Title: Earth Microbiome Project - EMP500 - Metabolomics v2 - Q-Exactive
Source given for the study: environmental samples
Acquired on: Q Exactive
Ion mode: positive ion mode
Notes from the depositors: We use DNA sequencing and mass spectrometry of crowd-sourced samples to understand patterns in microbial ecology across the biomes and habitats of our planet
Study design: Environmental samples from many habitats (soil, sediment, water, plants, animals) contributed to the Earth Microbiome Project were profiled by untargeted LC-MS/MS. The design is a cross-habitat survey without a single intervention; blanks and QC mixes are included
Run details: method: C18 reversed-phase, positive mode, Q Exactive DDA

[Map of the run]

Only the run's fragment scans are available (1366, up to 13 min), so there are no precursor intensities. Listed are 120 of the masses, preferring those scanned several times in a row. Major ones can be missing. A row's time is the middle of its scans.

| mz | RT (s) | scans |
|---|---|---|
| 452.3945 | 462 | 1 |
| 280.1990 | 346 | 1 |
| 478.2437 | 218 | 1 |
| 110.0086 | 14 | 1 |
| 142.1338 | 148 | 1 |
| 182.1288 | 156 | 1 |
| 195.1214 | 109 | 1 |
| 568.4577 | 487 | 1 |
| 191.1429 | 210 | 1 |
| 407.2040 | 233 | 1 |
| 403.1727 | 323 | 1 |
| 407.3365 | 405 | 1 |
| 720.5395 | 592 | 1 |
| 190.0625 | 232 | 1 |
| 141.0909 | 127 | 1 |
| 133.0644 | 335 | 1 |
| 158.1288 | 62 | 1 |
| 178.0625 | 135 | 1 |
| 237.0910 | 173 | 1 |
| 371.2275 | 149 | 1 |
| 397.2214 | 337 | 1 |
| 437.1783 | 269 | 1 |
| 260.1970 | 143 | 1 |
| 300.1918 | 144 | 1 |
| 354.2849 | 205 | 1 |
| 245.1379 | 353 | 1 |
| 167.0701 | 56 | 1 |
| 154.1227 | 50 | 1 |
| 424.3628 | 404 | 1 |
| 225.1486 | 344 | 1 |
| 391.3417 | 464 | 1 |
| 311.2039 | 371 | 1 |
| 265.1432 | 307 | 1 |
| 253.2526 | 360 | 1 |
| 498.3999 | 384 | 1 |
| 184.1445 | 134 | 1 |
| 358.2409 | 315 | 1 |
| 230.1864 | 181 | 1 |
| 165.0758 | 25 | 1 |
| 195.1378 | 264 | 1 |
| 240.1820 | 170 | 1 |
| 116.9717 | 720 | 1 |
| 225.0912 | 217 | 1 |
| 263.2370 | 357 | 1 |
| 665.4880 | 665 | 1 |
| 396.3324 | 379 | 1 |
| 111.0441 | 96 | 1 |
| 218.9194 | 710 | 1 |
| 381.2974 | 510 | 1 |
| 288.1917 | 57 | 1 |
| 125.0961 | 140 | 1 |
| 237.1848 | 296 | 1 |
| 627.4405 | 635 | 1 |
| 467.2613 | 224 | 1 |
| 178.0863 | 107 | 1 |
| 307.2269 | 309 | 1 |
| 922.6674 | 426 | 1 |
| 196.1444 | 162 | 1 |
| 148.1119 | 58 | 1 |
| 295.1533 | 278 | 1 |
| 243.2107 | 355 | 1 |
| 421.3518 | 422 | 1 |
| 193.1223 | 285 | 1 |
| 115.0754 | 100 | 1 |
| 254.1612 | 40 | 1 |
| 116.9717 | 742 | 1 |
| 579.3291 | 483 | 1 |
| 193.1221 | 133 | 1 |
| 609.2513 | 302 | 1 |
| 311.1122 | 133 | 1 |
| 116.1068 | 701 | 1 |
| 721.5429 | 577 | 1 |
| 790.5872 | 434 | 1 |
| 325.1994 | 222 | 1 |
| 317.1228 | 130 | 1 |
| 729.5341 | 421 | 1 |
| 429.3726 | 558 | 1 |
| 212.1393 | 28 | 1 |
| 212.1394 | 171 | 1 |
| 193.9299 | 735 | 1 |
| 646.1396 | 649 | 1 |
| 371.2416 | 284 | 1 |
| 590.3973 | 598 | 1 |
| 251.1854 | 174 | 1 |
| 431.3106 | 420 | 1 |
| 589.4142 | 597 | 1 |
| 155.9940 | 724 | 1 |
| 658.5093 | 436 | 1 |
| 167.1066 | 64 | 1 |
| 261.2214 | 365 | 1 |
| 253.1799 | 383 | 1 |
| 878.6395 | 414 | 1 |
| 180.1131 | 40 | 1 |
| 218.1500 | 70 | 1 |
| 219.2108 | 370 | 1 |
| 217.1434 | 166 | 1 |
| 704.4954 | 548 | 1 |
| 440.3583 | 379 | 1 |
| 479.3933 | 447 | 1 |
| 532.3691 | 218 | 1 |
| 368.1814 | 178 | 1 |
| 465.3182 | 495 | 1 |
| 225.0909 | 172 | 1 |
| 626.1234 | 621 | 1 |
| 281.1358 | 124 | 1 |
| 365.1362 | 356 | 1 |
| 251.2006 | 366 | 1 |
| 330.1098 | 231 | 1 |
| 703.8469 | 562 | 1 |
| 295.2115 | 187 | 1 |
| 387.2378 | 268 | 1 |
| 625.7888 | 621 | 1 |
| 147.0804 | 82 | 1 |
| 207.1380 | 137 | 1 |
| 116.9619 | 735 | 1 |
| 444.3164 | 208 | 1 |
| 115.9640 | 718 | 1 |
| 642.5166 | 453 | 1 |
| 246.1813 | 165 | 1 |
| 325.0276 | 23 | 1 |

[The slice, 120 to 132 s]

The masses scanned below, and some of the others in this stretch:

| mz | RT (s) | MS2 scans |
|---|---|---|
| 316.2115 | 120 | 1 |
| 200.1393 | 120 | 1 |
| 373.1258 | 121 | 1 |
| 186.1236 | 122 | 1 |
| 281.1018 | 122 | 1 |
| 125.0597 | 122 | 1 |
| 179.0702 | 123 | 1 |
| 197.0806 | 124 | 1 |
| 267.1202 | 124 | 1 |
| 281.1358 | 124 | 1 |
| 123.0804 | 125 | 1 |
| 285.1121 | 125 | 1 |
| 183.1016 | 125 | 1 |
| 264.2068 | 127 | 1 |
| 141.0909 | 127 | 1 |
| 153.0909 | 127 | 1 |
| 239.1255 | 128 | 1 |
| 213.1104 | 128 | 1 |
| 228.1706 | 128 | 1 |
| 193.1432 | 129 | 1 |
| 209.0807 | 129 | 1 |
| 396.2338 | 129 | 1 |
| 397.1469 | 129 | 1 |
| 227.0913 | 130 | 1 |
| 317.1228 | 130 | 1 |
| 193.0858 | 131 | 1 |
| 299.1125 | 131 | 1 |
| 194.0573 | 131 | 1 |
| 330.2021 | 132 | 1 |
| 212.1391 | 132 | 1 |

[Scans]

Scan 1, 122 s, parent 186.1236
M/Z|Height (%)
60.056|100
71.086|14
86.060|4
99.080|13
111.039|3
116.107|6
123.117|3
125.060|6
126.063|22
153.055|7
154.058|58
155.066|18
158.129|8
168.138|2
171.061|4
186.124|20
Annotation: Ion C8H16N3O2+, likely [M+H]+ of C8H15N3O2; structure open. Estimated probability 0.76.
Assigned peaks:
  71.086 C5H11+
  99.080 C6H11O+
  116.107 C6H14NO+
  125.060 C7H9O2+
  158.129 C7H16N3O+
  186.124 C8H16N3O2+ precursor

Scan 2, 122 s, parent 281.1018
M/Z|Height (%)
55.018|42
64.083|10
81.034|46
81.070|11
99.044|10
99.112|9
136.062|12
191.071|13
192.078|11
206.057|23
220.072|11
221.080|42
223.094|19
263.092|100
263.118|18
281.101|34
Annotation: Best ion formula, uncertain: C14H17O6+. A better scan would help confirm this. Estimated probability 0.81.
Assigned peaks:
  55.018 C3H3O+
  81.034 C5H5O+
  81.070 C6H9+
  99.044 C5H7O2+
  191.071 C11H11O3+
  192.078 C11H12O3+•
  206.057 C11H10O4+•
  220.072 C12H12O4+•
  221.080 C12H13O4+
  263.092 C14H15O5+
  281.101 C14H17O6+ precursor

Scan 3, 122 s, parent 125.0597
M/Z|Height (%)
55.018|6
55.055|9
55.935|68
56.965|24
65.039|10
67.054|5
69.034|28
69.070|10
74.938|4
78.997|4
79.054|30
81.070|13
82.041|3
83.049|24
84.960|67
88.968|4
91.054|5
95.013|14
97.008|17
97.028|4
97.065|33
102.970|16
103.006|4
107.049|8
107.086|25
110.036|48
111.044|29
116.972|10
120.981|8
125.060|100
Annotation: Composition C7H9O2+; not identified further. May be an in-source fragment. Estimated probability 1.00.
Assigned peaks:
  55.018 C3H3O+
  55.055 C4H7+
  65.039 C5H5+
  67.054 C5H7+
  69.034 C4H5O+
  69.070 C5H9+
  79.054 C6H7+
  81.070 C6H9+
  83.049 C5H7O+
  95.013 C5H3O2+
  97.028 C5H5O2+
  97.065 C6H9O+
  107.049 C7H7O+
  110.036 C6H6O2+•
  111.044 C6H7O2+
  125.060 C7H9O2+ precursor

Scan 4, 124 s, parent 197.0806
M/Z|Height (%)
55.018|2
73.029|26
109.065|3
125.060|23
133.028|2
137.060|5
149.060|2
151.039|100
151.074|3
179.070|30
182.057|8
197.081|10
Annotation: Tentatively beta-Hydroxypropiovanillone, COc1cc(C(=O)CCO)ccc1O (C10H12O4, [M+H]+). Estimated probability 0.58.
Assigned peaks:
  73.029 C3H5O2+
  125.060 C7H9O2+
  137.060 C8H9O2+
  151.039 C8H7O3+
  179.070 C10H11O3+
  197.081 C10H13O4+ precursor
Chance of each structure for C10H12O4 [M+H]+:
  beta-Hydroxypropiovanillone, COc1cc(C(=O)CCO)ccc1O, p=0.58
  3-hydroxy-1-(3-hydroxy-4-methoxyphenyl)propan-1-one, COc1ccc(C(=O)CCO)cc1O, p=0.03
  something else, p=0.39

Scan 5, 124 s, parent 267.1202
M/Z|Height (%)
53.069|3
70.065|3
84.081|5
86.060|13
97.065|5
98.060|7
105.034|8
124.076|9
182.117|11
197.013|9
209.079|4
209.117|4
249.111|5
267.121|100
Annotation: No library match. No confident formula. Fragments with one fitting formula: 124.076 C7H10NO+, 98.060 C5H8NO+, 97.065 C6H9O+, 86.060 C4H8NO+, 84.081 C5H10N+, 70.065 C4H8N+. Possible markers: 84.081 (lysine or pipecolate immonium), 70.065 (proline immonium).

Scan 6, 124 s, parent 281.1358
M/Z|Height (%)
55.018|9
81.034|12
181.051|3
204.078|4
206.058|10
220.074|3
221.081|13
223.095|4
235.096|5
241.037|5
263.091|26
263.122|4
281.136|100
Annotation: Best ion formula, uncertain: C13H22NaO5+. Another ion of the same compound would help confirm this.

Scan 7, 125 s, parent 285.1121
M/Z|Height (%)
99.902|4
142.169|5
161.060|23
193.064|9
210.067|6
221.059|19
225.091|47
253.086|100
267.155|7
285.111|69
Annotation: Tentatively guaiacyl chalcone, COc1cc(C=CC(O)c2ccc(O)c(OC)c2)ccc1O or a related isomer (C17H18O5, [M+H-H2O]+). Estimated probability 0.51.
Assigned peaks:
  161.060 C10H9O2+
  193.064 C14H9O+
  221.059 C15H9O2+
  225.091 C15H13O2+
  253.086 C16H13O3+
  285.111 C17H17O4+ precursor
Chance of each structure:
  guaiacyl chalcone, COc1cc(C=CC(O)c2ccc(O)c(OC)c2)ccc1O as [M+H-H2O]+, p=0.48
  COc1cc(C=C=Cc2ccc(O)c(OC)c2)ccc1O as [M+H]+, p=0.04
  something else, p=0.48

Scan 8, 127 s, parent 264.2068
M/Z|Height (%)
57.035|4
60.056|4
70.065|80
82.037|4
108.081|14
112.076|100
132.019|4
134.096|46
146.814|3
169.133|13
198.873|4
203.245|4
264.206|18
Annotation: Ion C15H26N3O+, likely [M+H]+ of C15H25N3O; structure open. Estimated probability 0.72.
Assigned peaks:
  70.065 C4H8N+
  108.081 C7H10N+
  112.076 C6H10NO+
  134.096 C9H12N+
  169.133 C9H17N2O+
  264.206 C15H26N3O+ precursor

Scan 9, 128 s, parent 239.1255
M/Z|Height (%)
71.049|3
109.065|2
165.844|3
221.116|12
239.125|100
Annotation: Composition C11H20NaO4+; not identified further. Estimated probability 0.94.
Assigned peaks:
  71.049 C4H7O+
  109.065 C7H9O+
  221.116 C11H18NaO3+
  239.125 C11H20NaO4+ precursor

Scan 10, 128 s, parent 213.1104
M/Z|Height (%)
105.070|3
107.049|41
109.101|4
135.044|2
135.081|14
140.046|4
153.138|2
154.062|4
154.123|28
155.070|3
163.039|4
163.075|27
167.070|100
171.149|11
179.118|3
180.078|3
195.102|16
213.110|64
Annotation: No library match. No confident formula. Fragments with one fitting formula: 135.081 C9H11O+, 107.049 C7H7O+.

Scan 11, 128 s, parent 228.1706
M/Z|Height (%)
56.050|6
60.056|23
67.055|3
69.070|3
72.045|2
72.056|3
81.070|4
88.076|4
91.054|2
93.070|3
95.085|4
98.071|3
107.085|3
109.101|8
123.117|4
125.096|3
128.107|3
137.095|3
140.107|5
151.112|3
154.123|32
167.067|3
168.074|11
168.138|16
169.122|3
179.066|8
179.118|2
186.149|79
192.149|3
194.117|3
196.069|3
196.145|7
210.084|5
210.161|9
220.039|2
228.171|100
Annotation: Best ion formula, uncertain: C11H22N3O2+. Estimated probability 0.62.
Assigned peaks:
  56.050 C3H6N+
  67.055 C5H7+
  69.070 C5H9+
  81.070 C6H9+
  88.076 C4H10NO+
  93.070 C7H9+
  95.085 C7H11+
  109.101 C8H13+
  123.117 C9H15+
  125.096 C8H13O+
  137.095 C9H13O+
  140.107 C8H14NO+
  151.112 C10H15O+
  154.123 C9H16NO+
  168.138 C10H18NO+
  186.149 C10H20NO2+
  196.145 C10H18N3O+
  210.161 C11H20N3O+
  228.171 C11H22N3O2+ precursor

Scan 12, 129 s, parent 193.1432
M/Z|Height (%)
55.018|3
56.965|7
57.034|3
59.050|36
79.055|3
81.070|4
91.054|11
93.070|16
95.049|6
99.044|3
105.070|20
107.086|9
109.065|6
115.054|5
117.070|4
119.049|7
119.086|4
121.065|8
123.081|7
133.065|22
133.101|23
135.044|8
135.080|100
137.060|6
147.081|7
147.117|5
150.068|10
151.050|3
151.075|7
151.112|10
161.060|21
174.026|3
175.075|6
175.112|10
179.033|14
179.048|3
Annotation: Ion C9H21O4+, likely [M+H]+ of C9H20O4; structure open.

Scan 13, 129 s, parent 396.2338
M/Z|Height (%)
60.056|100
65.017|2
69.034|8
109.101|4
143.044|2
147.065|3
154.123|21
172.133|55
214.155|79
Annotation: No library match. Tentative formulas, best first: C16H34N3O8+ 0.14. Fragments with one fitting formula: 172.133 C9H18NO2+, 154.123 C9H16NO+, 69.034 C4H5O+.

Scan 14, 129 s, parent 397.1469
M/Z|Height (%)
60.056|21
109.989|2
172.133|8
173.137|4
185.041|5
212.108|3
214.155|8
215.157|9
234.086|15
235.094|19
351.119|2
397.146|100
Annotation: Ion C17H26NaO9+, likely [M+Na]+ of C17H26O9; structure open. Estimated probability 0.99.
Assigned peaks:
  185.041 C6H10NaO5+
  234.086 C11H15NaO4+•
  235.094 C11H16NaO4+
  397.146 C17H26NaO9+ precursor
Chance of each structure for C17H26O9 [M+Na]+:
  Dihydrosyringin, COc1cc(CCCO)cc(OC)c1OC1OC(CO)C(O)C(O)C1O, p=0.10
  something else, p=0.90

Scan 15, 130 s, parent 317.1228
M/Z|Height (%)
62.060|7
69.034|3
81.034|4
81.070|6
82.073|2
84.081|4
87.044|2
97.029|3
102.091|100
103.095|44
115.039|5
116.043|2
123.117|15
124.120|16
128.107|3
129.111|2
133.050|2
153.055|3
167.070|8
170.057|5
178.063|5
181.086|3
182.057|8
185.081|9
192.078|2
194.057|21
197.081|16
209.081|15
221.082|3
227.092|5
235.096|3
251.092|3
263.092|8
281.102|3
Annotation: Ion C14H21O8+, likely [M+H]+ of C14H20O8; structure open. Much of the strong signal is not assigned to this ion.

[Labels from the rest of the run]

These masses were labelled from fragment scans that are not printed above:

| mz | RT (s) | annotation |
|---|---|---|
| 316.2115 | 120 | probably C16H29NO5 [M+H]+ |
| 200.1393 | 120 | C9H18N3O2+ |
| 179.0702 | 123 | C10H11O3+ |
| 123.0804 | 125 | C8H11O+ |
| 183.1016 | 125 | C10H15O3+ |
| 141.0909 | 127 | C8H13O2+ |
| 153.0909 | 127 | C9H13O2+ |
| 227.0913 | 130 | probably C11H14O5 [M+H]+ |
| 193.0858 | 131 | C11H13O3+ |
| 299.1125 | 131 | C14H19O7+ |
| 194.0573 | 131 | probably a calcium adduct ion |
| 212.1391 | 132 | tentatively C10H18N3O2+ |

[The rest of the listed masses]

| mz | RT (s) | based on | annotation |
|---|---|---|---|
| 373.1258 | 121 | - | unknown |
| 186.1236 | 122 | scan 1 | probably C8H15N3O2 [M+H]+ |
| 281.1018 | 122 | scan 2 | tentatively C14H17O6+ |
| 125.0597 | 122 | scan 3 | C7H9O2+ |
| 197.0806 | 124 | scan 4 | tentatively beta-Hydroxypropiovanillone, C10H12O4 [M+H]+ |
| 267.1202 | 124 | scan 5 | unknown |
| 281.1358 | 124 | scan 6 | tentatively C13H22NaO5+ |
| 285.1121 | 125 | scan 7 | tentatively guaiacyl chalcone or an isomer, C17H18O5 [M+H-H2O]+ |
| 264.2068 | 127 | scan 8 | probably C15H25N3O [M+H]+ |
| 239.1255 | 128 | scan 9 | C11H20NaO4+ |
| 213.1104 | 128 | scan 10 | unknown |
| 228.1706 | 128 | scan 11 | tentatively C11H22N3O2+ |
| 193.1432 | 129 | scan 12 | probably C9H20O4 [M+H]+ |
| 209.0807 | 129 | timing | probably [M+H-H2O]+ of the molecule that gives 227.0913 (C11H14O5) |
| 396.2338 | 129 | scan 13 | unknown |
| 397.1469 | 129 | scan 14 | probably C17H26O9 [M+Na]+ |
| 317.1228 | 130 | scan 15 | probably C14H20O8 [M+H]+ (the spectrum may be mixed) |
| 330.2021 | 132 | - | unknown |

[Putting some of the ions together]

- At 130 s, 2 masses probably come from one molecule, C11H14O5: 227.0913 [M+H]+ and 209.0807 [M+H-H2O]+.